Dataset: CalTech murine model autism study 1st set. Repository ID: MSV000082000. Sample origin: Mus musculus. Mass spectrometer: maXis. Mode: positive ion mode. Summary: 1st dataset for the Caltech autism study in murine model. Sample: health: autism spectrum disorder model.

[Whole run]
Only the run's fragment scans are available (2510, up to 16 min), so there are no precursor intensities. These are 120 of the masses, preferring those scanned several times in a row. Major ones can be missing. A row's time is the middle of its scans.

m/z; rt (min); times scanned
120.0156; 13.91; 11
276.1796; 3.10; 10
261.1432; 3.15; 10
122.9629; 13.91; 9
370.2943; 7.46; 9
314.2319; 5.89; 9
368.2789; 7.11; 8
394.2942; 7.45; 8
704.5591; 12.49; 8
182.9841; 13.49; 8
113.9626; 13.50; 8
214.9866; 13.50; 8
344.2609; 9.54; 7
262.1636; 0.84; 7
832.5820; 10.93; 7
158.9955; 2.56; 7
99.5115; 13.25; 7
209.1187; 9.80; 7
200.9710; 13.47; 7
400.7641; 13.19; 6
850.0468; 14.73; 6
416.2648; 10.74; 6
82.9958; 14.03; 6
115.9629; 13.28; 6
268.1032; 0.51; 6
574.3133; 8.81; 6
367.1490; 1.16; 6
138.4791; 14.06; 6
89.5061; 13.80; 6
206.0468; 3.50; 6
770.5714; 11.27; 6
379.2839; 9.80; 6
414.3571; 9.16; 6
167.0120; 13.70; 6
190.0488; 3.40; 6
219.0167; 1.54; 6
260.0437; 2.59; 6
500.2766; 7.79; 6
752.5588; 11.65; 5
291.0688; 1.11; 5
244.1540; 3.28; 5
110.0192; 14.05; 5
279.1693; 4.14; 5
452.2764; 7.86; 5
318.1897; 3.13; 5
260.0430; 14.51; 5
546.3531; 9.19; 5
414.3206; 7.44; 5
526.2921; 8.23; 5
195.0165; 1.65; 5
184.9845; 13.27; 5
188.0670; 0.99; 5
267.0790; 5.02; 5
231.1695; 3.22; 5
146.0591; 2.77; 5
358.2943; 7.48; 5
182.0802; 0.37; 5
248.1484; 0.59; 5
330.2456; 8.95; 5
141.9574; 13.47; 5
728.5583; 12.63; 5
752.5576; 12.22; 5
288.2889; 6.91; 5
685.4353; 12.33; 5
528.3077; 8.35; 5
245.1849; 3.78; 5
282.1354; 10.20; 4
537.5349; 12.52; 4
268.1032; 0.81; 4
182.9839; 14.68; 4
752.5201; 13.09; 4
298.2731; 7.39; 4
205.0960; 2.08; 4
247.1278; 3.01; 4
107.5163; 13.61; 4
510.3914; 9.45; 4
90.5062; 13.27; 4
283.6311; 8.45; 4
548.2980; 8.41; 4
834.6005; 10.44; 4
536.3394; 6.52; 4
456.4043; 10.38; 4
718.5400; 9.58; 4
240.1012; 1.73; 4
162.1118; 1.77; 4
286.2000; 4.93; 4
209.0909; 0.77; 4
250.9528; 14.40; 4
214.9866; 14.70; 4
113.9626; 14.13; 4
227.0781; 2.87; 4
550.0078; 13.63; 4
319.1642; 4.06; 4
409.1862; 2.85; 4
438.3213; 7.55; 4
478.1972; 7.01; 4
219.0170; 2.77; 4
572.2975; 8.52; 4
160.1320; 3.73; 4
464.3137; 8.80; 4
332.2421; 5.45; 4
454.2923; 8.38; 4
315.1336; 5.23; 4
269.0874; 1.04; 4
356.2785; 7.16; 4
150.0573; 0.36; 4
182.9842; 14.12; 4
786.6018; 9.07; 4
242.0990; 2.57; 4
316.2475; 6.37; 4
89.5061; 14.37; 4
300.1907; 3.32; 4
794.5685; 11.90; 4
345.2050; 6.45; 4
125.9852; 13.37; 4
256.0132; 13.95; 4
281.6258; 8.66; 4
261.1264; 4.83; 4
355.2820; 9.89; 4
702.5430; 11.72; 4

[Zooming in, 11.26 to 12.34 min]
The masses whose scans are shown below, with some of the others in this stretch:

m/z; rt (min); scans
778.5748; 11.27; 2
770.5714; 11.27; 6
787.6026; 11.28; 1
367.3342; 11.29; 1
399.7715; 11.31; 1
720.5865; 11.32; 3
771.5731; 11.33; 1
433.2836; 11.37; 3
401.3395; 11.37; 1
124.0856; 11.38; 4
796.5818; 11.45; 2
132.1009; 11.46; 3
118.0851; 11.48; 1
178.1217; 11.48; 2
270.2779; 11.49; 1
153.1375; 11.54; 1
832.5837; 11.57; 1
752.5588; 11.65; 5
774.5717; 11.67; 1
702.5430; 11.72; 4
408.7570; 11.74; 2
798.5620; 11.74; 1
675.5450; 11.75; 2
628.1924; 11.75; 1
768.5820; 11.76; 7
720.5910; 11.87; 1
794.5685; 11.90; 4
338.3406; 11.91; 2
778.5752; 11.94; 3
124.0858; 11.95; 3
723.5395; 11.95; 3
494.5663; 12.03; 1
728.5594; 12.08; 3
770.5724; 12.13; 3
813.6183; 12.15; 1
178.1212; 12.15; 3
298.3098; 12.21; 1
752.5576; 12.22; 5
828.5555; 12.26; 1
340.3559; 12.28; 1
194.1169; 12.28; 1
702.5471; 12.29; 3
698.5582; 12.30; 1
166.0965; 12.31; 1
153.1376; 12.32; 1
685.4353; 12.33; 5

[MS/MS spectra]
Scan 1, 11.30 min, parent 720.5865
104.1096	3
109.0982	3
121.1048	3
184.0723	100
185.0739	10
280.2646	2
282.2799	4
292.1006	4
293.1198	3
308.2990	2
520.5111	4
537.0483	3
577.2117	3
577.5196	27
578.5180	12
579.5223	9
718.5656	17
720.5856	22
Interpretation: Level 3: PC O-32:0 | C40H82NO7P | [M+H]+.
Annotated peaks: 184.0723 C5H15NO4P+; 577.5196 C37H69O4+; 720.5856 precursor

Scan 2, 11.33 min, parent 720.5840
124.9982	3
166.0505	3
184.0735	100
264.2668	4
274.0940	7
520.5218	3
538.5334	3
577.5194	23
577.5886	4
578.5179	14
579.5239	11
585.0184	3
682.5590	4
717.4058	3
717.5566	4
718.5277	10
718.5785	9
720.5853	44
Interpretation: C40H83NO7P+; most likely C40H82NO7P as [M+H]+. No structure assigned. Confidence 0.75. Likely class: Glycerophospholipids.
Annotated peaks: 577.5194 C37H69O4+; 720.5853 precursor

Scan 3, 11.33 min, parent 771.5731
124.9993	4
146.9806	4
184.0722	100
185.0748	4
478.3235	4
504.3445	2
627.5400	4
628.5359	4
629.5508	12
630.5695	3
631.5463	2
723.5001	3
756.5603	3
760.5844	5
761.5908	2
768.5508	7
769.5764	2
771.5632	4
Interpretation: The ion is C43H81NO8P+. Confidence 0.94. Likely class: Glycerophospholipids. What was isolated is the M+1 isotope of that ion.

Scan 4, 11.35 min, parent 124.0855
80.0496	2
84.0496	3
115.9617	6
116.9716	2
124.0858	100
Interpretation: Best ion formula, uncertain: C6H10N3+. This scan alone may not settle the call.

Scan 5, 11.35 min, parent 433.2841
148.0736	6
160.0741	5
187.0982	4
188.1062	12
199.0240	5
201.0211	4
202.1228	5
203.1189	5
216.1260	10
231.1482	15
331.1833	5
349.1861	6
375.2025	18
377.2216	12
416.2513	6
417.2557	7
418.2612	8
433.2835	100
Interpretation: [M+H]+ of C28H36N2O2, probably CCOc1ccc2c(c1)C(C)=CC(C)(C)N2c1cc(OCC)cc2c1NC(C)(C)C=C2C. This scan alone may not settle the call. Confidence 0.74.
Annotated peaks: 148.0736 C9H10NO+; 160.0741 C10H10NO+; 188.1062 C12H14NO+; 202.1228 C13H16NO+; 231.1482 C14H19N2O+; 375.2025 C24H27N2O2+ (C4H10 lost); 377.2216 C24H29N2O2+ (C4H8 lost); 433.2835 precursor
Possible structures for C28H36N2O2 [M+H]+ (probability): CCOc1ccc2c(c1)C(C)=CC(C)(C)N2c1cc(OCC)cc2c1NC(C)(C)C=C2C (74%); something else (26%)

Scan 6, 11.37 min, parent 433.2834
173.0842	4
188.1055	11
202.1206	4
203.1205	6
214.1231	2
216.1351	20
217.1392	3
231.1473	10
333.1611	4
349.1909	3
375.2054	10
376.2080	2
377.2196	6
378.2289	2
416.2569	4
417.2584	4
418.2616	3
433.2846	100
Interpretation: The ion is C28H37N2O2+. Confidence 0.95. Likely class: Quinolines and derivatives.
Annotated peaks: 188.1055 C12H14NO+; 202.1206 C13H16NO+; 214.1231 C14H16NO+; 231.1473 C14H19N2O+; 349.1909 C22H25N2O2+ (C6H12 lost); 375.2054 C24H27N2O2+ (C4H10 lost); 377.2196 C24H29N2O2+ (C4H8 lost); 416.2569 C28H34NO2+ (NH3 lost); 433.2846 precursor

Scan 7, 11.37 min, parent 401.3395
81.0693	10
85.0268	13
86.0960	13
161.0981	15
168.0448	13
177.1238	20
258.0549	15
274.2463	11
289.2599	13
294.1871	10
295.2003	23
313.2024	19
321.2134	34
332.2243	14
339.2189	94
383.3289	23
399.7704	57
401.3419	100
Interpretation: Mass differences fit H2O to 383.3289. Low-mass fragments fit 86.0960 C5H12N+, 81.0693 C6H9+.

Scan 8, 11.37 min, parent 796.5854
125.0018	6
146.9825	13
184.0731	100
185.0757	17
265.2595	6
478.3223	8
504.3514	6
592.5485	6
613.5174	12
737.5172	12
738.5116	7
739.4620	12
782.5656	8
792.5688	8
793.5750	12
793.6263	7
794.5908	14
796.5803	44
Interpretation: Best ion formula, uncertain: C45H83NO8P+.
Annotated peaks: 146.9825 C4H4O4P+; 184.0731 C5H15NO4P+; 613.5174 C40H69O4+ (C5H14NO4P lost); 782.5656 C44H81NO8P+ (CH2 lost); 796.5803 precursor

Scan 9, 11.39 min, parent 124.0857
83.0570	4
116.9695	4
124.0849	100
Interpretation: Best ion formula, uncertain: C6H10N3+. This scan alone may not settle the call.

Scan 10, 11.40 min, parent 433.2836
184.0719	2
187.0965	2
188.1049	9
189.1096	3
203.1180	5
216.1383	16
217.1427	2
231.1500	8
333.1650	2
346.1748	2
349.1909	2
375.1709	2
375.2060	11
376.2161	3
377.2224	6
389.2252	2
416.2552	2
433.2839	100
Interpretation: [M+H]+ of C28H36N2O2, probably CCOc1ccc2c(c1)C(C)=CC(C)(C)N2c1cc(OCC)cc2c1NC(C)(C)C=C2C. Confidence 0.70. Likely class: Quinolines and derivatives.
Annotated peaks: 188.1049 C12H14NO+; 203.1180 C12H15N2O+; 216.1383 C14H18NO+; 349.1909 C22H25N2O2+ (C6H12 lost); 375.2060 C24H27N2O2+ (C4H10 lost); 377.2224 C24H29N2O2+ (C4H8 lost); 416.2552 C28H34NO2+ (NH3 lost); 433.2839 precursor
Possible structures for C28H36N2O2 [M+H]+ (probability): CCOc1ccc2c(c1)C(C)=CC(C)(C)N2c1cc(OCC)cc2c1NC(C)(C)C=C2C (70%); something else (30%)

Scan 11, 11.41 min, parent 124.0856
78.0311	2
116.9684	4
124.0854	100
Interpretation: Best ion formula, uncertain: C6H10N3+. This scan alone may not settle the call.

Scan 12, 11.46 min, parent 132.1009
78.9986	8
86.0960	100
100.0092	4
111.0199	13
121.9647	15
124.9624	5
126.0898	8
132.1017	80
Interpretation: C6H14NO2+; most likely C6H13NO2 as [M+H]+. No structure assigned. Confidence 0.93. Likely class: Carboxylic acids and derivatives. This scan alone may not settle the call.
Annotated peaks: 86.0960 C5H12N+ (CH2O2 lost); 132.1017 precursor
Possible structures for C6H13NO2 [M+H]+ (probability): Leucine, CC(C)CC(N)C(=O)O (45%); Isoleucine, CCC(C)C(N)C(=O)O (9%); something else (46%)

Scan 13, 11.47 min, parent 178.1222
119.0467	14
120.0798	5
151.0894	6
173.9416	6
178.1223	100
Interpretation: The ion is C11H16NO+. This scan alone may not settle the call.

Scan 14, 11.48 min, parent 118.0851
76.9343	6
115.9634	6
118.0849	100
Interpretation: Best ion formula, uncertain: C5H12NO2+. This scan alone may not settle the call.

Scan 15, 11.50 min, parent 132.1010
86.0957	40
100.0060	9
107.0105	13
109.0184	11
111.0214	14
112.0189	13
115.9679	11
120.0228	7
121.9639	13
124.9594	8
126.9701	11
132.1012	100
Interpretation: C6H14NO2+; most likely C6H13NO2 as [M+H]+. No structure assigned.

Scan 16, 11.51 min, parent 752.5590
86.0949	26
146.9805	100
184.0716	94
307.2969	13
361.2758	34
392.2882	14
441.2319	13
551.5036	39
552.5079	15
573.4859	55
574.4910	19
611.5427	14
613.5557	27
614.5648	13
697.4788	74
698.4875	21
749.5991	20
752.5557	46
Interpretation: Best ion formula, uncertain: C43H79NO7P+. Confidence 0.52.
Annotated peaks: 86.0949 C5H12N+; 184.0716 C5H15NO4P+; 307.2969 C21H39O+; 392.2882 C20H43NO4P+; 573.4859 C37H65O4+ (C6H14NO3P lost); 613.5557 C41H73O3+ (C2H6NO4P lost); 752.5557 precursor

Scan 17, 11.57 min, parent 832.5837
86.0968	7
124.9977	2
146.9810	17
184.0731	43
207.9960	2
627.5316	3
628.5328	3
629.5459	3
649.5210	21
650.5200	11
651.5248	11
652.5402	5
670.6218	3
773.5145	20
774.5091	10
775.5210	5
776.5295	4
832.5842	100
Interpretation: Best ion formula, uncertain: C46H84NNaO8P+. Confidence 0.61. Likely class: Glycerophospholipids.
Annotated peaks: 86.0968 C5H12N+; 146.9810 C2H5NaO4P+; 207.9960 C3H8NNaO6P+; 628.5328 C35H76NNaO4P+; 832.5842 precursor

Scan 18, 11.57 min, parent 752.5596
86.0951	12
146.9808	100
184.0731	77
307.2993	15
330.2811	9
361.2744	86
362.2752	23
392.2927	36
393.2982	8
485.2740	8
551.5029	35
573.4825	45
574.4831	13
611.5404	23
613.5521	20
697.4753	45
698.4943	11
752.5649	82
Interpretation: Mass differences fit C2H8NO4P to 611.5404. Low-mass fragments fit 86.0951 C5H12N+.

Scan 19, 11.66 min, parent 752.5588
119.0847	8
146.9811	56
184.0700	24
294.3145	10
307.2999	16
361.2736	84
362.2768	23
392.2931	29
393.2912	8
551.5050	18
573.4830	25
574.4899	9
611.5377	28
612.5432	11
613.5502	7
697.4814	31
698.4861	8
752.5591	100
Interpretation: Best ion formula, uncertain: C43H79NO7P+. Confidence 0.52.
Annotated peaks: 119.0847 C9H11+; 294.3145 C20H40N+; 307.2999 C21H39O+; 361.2736 C23H37O3+; 573.4830 C37H65O4+ (C6H14NO3P lost); 574.4899 C33H69NO4P+ (C10H10O3 lost); 611.5377 C41H71O3+ (C2H8NO4P lost); 613.5502 C41H73O3+ (C2H6NO4P lost); 752.5591 precursor

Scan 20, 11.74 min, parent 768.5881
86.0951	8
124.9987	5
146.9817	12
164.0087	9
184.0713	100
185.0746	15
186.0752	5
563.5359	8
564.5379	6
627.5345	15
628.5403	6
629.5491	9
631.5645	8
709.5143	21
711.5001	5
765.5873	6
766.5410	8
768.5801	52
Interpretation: Tentatively the lipid PC O-36:4 (C44H82NO7P, [M+H]+). This scan alone may not settle the call. Confidence 0.52.
Annotated peaks: 86.0951 C5H12N+; 124.9987 C2H6O4P+; 164.0087 C4H7NO4P+; 184.0713 C5H15NO4P+; 563.5359 C37H71O3+; 627.5345 C41H71O4+; 629.5491 C41H73O4+ (C3H10NO3P lost); 631.5645 C41H75O4+ (C3H8NO3P lost); 709.5143 C41H74O7P+ (C3H9N lost); 768.5801 precursor

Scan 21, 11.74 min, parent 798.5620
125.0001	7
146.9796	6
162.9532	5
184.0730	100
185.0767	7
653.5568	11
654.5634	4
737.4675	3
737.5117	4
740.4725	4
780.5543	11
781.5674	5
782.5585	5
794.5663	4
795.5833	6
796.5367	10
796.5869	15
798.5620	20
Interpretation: C44H81NO9P+; most likely C44H80NO9P as [M+H]+. No structure assigned. Confidence 0.82.
Annotated peaks: 125.0001 C2H6O4P+; 184.0730 C5H15NO4P+; 653.5568 C40H78O4P+ (C4H3NO5 lost); 780.5543 C44H79NO8P+ (H2O lost); 798.5620 precursor

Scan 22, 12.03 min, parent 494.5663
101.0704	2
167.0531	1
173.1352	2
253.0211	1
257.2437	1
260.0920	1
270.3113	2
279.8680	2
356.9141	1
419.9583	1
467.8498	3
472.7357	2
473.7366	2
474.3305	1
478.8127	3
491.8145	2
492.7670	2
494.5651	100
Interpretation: Best ion formula, uncertain: C34H72N+. This scan alone may not settle the call.

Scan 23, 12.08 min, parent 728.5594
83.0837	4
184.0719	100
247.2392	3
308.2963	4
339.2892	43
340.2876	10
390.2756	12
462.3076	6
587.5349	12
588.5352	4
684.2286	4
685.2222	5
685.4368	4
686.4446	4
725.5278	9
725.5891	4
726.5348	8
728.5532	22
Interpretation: The ion is C41H79NO7P+. Confidence 0.98. Likely class: Glycerophospholipids.
Annotated peaks: 184.0719 C5H15NO4P+; 339.2892 C21H39O3+; 587.5349 C39H71O3+ (C2H8NO4P lost); 728.5532 precursor

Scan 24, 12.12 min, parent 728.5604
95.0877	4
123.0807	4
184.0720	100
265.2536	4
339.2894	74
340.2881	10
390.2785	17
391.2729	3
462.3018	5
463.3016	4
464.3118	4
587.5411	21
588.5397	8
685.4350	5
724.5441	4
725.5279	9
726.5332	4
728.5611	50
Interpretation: The ion is C41H79NO7P+. Confidence 0.93. Likely class: Glycerophospholipids.
Annotated peaks: 184.0720 C5H15NO4P+; 339.2894 C21H39O3+; 390.2785 C27H36NO+; 587.5411 C39H71O3+ (C2H8NO4P lost); 588.5397 C35H75NO3P+ (C6H4O4 lost); 728.5611 precursor

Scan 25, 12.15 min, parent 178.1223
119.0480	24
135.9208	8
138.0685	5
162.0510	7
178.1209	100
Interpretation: The ion is C11H16NO+. Confidence 0.94.
Annotated peaks: 119.0480 C8H7O+ (C3H9N lost); 178.1209 precursor

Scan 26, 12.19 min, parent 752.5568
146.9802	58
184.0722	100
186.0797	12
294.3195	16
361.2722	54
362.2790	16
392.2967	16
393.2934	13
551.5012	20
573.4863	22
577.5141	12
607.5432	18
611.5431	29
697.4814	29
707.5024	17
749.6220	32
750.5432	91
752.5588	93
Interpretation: Best ion formula, uncertain: C43H79NO7P+.

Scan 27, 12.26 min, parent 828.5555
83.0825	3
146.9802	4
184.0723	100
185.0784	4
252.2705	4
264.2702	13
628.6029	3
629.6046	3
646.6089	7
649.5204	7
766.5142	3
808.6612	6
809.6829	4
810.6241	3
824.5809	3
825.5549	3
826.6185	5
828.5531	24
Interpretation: C48H79NO8P+; most likely C48H78NO8P as [M+H]+. No structure assigned. Confidence 0.83. Likely class: Glycerophospholipids.
Annotated peaks: 184.0723 C5H15NO4P+; 828.5531 precursor

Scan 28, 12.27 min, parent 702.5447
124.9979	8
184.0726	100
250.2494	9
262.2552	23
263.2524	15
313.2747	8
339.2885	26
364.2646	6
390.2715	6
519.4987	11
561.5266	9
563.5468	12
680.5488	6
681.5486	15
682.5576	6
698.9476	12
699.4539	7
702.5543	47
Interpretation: Best ion formula, uncertain: C39H77NO7P+. Confidence 0.75. Likely class: Glycerophospholipids.
Annotated peaks: 124.9979 C2H6O4P+; 184.0726 C5H15NO4P+; 339.2885 C21H39O3+; 390.2715 C20H41NO4P+

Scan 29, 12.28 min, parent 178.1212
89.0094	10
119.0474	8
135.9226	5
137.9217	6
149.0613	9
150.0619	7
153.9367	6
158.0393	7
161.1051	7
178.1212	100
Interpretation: Best ion formula, uncertain: C11H16NO+. This scan alone may not settle the call.

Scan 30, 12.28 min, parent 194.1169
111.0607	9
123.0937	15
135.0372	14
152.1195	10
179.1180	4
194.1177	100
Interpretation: Best ion formula, uncertain: C11H16NO2+.

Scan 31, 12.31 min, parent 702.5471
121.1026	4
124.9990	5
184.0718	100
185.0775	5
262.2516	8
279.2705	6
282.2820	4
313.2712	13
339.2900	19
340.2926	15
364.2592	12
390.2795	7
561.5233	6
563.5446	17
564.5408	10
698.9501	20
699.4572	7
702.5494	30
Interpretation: The ion is C39H77NO7P+. Confidence 1.00. Likely class: Glycerophospholipids.
Annotated peaks: 124.9990 C2H6O4P+; 184.0718 C5H15NO4P+; 262.2516 C18H32N+; 313.2712 C19H37O3+; 561.5233 C37H69O3+ (C2H8NO4P lost)

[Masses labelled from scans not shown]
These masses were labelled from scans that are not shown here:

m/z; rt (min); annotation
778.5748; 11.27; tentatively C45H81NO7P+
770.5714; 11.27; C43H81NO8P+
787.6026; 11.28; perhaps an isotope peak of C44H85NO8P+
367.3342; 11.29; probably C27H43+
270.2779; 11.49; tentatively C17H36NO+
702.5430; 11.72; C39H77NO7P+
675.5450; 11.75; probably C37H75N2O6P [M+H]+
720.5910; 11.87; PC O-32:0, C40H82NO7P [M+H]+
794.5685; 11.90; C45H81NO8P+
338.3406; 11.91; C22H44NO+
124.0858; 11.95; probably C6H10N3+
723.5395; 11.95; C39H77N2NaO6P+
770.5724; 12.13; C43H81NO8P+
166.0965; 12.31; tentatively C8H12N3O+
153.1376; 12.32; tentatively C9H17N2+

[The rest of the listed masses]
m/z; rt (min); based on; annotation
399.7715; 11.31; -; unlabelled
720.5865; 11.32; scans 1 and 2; PC O-32:0, C40H82NO7P [M+H]+
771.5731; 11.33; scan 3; perhaps an isotope peak of C43H81NO8P+
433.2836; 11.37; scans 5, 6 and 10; likely CCOc1ccc2c(c1)C(C)=CC(C)(C)N2c1cc(OCC)cc2c1NC(C)(C)C=C2C, C28H36N2O2 [M+H]+, usually a lab contaminant
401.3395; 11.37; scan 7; unlabelled
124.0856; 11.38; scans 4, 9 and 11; tentatively C6H10N3+
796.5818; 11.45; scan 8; tentatively C45H83NO8P+
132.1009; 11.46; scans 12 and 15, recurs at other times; probably C6H13NO2 [M+H]+ (perhaps background, or a peak's tail)
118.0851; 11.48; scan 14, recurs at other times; tentatively C5H12NO2+ (perhaps background, or a peak's tail)
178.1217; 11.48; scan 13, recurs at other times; probably C11H16NO+ (perhaps background, or a peak's tail)
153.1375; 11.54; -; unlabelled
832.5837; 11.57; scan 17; tentatively C46H84NNaO8P+
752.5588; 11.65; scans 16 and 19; tentatively C43H79NO7P+
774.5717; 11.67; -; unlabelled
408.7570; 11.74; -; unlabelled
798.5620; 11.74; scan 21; probably C44H80NO9P [M+H]+
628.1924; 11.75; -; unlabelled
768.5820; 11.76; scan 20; tentatively PC O-36:4, C44H82NO7P [M+H]+
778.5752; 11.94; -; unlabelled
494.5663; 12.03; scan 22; tentatively C34H72N+
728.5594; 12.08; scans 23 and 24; C41H79NO7P+
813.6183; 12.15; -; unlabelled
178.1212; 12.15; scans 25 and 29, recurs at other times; C11H16NO+ (perhaps background, or a peak's tail)
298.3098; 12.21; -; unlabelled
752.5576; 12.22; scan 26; tentatively C43H79NO7P+
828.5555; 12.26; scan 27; probably C48H78NO8P [M+H]+
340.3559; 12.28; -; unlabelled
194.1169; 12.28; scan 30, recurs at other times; tentatively C11H16NO2+ (perhaps background, or a peak's tail)
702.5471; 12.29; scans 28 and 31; tentatively C39H77NO7P+
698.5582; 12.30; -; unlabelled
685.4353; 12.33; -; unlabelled